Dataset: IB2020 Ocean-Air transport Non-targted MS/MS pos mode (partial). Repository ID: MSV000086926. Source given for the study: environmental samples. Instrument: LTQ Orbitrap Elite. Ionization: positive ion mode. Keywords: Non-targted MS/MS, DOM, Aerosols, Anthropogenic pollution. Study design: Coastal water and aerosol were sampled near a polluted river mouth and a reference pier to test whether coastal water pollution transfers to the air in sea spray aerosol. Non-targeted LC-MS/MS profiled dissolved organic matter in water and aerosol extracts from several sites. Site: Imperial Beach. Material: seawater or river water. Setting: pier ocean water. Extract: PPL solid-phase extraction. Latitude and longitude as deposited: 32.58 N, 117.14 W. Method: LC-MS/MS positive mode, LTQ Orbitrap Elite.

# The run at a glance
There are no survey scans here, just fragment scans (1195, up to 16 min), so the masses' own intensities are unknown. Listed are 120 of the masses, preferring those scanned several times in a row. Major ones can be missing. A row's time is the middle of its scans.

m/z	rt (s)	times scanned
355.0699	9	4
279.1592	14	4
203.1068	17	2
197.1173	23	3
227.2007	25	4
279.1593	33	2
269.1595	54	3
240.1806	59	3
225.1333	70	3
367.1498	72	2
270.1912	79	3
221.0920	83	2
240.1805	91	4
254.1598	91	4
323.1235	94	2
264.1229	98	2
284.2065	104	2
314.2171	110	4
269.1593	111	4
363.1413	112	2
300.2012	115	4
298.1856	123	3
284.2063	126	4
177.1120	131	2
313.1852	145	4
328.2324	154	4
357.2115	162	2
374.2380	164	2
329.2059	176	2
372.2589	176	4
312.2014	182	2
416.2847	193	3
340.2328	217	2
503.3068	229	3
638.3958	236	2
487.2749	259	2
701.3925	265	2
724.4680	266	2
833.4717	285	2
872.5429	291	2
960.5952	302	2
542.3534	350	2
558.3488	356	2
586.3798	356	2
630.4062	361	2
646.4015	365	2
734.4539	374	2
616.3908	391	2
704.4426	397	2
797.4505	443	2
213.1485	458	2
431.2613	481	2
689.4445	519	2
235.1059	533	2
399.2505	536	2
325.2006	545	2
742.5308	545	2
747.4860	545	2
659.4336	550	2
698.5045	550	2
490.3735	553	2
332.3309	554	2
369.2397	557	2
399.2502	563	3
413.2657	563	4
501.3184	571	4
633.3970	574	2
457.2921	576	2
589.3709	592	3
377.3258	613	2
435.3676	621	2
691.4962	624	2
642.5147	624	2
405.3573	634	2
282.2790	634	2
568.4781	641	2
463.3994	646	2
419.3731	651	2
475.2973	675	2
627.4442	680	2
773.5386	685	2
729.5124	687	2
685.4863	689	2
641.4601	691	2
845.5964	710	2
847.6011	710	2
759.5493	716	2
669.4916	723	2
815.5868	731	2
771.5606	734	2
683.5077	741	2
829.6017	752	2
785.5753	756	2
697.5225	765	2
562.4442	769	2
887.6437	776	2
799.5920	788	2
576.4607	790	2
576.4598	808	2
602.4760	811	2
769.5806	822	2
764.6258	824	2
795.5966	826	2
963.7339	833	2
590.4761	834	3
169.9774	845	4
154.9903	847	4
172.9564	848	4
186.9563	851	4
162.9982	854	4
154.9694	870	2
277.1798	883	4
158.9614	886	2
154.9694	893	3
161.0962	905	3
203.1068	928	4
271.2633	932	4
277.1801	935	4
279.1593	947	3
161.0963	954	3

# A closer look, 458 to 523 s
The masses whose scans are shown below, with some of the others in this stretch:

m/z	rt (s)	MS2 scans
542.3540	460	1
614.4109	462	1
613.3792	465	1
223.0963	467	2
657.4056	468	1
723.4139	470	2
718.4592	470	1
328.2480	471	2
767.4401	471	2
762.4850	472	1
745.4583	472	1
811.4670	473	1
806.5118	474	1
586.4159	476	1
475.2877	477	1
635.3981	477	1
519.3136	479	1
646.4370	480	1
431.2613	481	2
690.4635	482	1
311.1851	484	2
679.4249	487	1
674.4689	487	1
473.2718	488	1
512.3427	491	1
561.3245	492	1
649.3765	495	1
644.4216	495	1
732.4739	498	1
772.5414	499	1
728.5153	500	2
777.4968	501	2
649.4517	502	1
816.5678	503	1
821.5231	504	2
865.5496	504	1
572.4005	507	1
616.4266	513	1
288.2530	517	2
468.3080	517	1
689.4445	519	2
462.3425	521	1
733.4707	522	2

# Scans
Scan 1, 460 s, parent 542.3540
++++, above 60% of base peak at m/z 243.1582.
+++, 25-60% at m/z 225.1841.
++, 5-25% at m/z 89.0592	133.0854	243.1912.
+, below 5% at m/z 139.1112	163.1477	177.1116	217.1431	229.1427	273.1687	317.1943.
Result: C25H52NO11+; most likely C25H48O11 as [M+NH4]+. No structure assigned.

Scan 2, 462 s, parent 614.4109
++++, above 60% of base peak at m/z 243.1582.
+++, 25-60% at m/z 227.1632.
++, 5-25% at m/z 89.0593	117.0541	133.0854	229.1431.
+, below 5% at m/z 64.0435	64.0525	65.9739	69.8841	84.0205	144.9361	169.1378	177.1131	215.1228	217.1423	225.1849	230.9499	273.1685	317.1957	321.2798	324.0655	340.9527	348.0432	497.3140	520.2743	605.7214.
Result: C29H60NO12+; most likely C29H56O12 as [M+NH4]+. No structure assigned.

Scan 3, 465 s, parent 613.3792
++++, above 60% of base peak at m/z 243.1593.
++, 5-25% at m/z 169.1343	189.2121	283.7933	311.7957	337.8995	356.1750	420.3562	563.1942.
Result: Best ion formula, uncertain: C29H57O13+. This ion alone may not settle the call.

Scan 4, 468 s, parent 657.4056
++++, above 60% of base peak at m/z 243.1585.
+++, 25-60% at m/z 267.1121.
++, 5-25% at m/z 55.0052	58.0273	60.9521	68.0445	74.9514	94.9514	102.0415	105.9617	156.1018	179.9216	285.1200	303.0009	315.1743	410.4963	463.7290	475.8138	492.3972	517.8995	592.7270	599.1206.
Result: Best ion formula, uncertain: C31H61O14+. This scan alone may not settle the call.

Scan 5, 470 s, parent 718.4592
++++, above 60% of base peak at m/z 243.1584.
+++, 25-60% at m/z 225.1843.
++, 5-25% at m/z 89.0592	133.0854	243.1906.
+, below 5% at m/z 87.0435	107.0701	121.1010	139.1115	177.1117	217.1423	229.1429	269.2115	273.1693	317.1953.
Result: C33H68NO15+; most likely C33H64O15 as [M+NH4]+. No structure assigned.

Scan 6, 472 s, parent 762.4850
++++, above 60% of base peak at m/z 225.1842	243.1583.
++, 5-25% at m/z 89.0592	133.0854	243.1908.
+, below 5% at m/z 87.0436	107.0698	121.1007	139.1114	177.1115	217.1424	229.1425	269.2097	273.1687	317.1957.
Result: Best ion formula, uncertain: C35H72NO16+.

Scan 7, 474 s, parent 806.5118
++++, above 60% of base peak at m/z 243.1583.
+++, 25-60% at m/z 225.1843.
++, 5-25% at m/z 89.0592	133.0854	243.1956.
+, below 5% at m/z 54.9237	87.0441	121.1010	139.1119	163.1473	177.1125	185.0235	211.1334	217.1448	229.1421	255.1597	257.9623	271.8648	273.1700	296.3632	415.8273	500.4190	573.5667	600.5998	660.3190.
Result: By mass alone: 89.0592 C4H9O2+.

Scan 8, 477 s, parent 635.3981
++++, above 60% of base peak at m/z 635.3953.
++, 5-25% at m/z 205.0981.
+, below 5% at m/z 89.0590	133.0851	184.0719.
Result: C30H60NaO12+; most likely C30H60O12 as [M+Na]+. No structure assigned. This ion alone may not settle the call.

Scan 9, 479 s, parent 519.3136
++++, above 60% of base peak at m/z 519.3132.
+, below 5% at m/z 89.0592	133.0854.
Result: C24H48NaO10+; most likely C24H48O10 as [M+Na]+. No structure assigned. This ion alone may not settle the call.

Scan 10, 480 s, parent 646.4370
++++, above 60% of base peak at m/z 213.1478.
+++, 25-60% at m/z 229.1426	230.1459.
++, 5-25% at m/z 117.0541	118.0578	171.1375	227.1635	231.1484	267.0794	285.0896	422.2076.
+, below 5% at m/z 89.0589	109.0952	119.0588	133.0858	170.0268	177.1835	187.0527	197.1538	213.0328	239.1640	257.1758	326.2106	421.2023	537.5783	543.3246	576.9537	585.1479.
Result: By mass alone: 171.1375 C10H19O2+, 117.0541 C5H9O3+.

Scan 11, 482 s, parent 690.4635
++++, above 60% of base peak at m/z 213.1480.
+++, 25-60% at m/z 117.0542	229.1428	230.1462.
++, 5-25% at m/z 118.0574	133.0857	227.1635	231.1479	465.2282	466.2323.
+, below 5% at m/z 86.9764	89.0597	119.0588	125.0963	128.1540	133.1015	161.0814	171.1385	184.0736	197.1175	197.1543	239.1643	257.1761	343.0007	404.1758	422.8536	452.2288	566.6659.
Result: By mass alone: 117.0542 C5H9O3+.

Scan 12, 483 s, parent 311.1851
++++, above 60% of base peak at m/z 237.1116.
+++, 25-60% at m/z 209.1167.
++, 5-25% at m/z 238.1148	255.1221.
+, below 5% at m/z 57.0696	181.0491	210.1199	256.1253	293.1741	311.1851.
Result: Precursor loses C4H8 to 255.1221. C17H27O5+; most likely C17H26O5 as [M+H]+. No structure assigned.

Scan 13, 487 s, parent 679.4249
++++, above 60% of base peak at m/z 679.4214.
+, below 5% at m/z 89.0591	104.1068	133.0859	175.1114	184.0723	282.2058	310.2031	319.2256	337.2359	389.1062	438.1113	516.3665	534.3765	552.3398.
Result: By mass alone: 104.1068 C5H14NO+, 89.0591 C4H9O2+. Often a marker: 104.1068 (choline), 89.0591 (polyethylene glycol unit); isomers are possible.

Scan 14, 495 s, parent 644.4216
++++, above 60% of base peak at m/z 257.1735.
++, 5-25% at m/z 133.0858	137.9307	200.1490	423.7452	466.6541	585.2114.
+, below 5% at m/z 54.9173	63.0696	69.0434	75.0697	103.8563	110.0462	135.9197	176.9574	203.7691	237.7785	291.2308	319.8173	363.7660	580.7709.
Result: C30H62NO13+; most likely C30H58O13 as [M+NH4]+. No structure assigned. This scan alone may not settle the call.

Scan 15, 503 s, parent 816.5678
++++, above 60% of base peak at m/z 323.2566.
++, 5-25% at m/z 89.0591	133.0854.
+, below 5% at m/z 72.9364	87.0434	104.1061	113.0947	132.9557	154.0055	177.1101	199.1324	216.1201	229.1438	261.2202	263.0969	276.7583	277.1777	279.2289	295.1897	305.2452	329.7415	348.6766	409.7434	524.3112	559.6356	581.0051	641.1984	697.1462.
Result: Best ion formula, uncertain: C40H82NO15+. This spectrum alone may not be enough to confirm it.
Possible structures for C40H78O15 [M+NH4]+ (probability):
CCCCCCCC(=O)OCCOCCOCCOCCOCCOCCOCCOCCOCCOCCOCCOCCOC(=O)CCCCCCC: 0.19
CCCCCCCCCC(=O)OCCOCCOCCOCCOCCOCCOCCOCCOCCOCCOCCOCCOC(=O)CCCCC: 0.05
CCCCC(CC)C(=O)OCCOCCOCCOCCOCCOCCOCCOCCOCCOCCOCCOCCOC(=O)C(CC)CCCC: 0.05
CCCCCCCC(=O)OCCOCCOCCOCCOCCOCCOCCOCCOCCOCCOCCOCCOC(=O)C(CC)CCCC: 0.04
none of these: 0.67

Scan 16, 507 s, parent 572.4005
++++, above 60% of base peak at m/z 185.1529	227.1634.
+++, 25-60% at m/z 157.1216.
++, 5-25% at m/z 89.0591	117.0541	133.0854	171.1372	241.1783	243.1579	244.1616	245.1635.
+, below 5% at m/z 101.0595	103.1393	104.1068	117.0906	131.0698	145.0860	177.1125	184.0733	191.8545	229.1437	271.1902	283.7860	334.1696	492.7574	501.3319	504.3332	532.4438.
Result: Best ion formula, uncertain: C27H58NO11+. This spectrum alone may not be enough to confirm it.

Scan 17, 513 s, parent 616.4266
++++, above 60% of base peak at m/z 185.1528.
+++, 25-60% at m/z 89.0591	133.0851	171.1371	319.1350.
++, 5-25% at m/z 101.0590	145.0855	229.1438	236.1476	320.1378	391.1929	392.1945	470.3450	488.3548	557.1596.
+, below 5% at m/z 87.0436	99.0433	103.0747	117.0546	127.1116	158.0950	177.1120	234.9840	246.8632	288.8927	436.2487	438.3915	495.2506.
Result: Best ion formula, uncertain: C29H62NO12+. This scan alone may not settle the call.
Possible structures for C29H58O12 [M+NH4]+ (probability):
CCCCCCCCC(=O)OCCOCCOCCOCCOCCOCCOCCOCCOCCOCCO: 0.39
none of these: 0.61

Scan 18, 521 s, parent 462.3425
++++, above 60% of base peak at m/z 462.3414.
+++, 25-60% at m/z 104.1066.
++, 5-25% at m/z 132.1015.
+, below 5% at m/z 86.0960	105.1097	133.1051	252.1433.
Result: [M+H]+ of C24H47NO7; a weak lead is LDGCC 14:0, CCCCCCCCCCCCCC(=O)OCC(O)COC(OCC[N+](C)(C)C)C(=O)[O-] or something close to it.

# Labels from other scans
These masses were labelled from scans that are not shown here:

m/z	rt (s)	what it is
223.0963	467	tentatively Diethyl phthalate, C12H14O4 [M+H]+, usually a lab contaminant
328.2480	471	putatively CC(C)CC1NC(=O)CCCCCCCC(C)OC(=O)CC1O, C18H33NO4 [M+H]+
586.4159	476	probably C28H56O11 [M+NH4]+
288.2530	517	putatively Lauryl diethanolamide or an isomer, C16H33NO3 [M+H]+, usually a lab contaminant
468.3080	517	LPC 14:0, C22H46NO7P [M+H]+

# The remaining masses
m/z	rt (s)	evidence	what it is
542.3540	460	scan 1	probably C25H48O11 [M+NH4]+
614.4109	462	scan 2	probably C29H56O12 [M+NH4]+
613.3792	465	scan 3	tentatively C29H57O13+
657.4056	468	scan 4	tentatively C31H61O14+
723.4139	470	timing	probably [M+Na]+ of the molecule that gives 718.4592 (C33H64O15)
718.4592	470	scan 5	probably C33H64O15 [M+NH4]+
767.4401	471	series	probably an ethoxylated polymer, one of a series with steps of C2H4O
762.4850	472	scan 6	tentatively C35H72NO16+
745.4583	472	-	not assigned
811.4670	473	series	probably an ethoxylated polymer, one of a series with steps of C2H4O
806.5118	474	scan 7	not assigned
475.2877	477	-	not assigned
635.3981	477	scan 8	probably C30H60O12 [M+Na]+
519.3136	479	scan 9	probably C24H48O10 [M+Na]+
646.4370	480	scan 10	not assigned
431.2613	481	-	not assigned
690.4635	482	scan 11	not assigned
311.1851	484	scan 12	probably C17H26O5 [M+H]+
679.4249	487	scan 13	not assigned
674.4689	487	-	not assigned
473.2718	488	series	probably an ethoxylated polymer, one of a series with steps of C2H4O
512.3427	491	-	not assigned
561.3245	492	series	probably an ethoxylated polymer, one of a series with steps of C2H4O
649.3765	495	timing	probably [M+Na]+ of the molecule that gives 644.4216 (C30H58O13)
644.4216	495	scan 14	probably C30H58O13 [M+NH4]+
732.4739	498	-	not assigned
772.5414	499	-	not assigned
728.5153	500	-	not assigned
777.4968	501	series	probably an ethoxylated polymer, one of a series with steps of C2H4O
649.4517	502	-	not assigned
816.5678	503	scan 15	tentatively C40H82NO15+
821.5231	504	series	probably an ethoxylated polymer, one of a series with steps of C2H4O
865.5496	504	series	probably an ethoxylated polymer, one of a series with steps of C2H4O
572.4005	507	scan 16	tentatively C27H58NO11+
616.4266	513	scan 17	tentatively C29H62NO12+
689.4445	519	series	probably an ethoxylated polymer, one of a series with steps of C2H4O
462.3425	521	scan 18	tentatively LDGCC 14:0 or an isomer, C24H47NO7 [M+H]+
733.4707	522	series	probably an ethoxylated polymer, one of a series with steps of C2H4O

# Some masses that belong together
- At 470 s, 2 masses probably come from one molecule, C33H64O15: 718.4592 [M+NH4]+ and 723.4139 [M+Na]+.
- At 495 s, 2 masses probably come from one molecule, C30H58O13: 644.4216 [M+NH4]+ and 649.3765 [M+Na]+.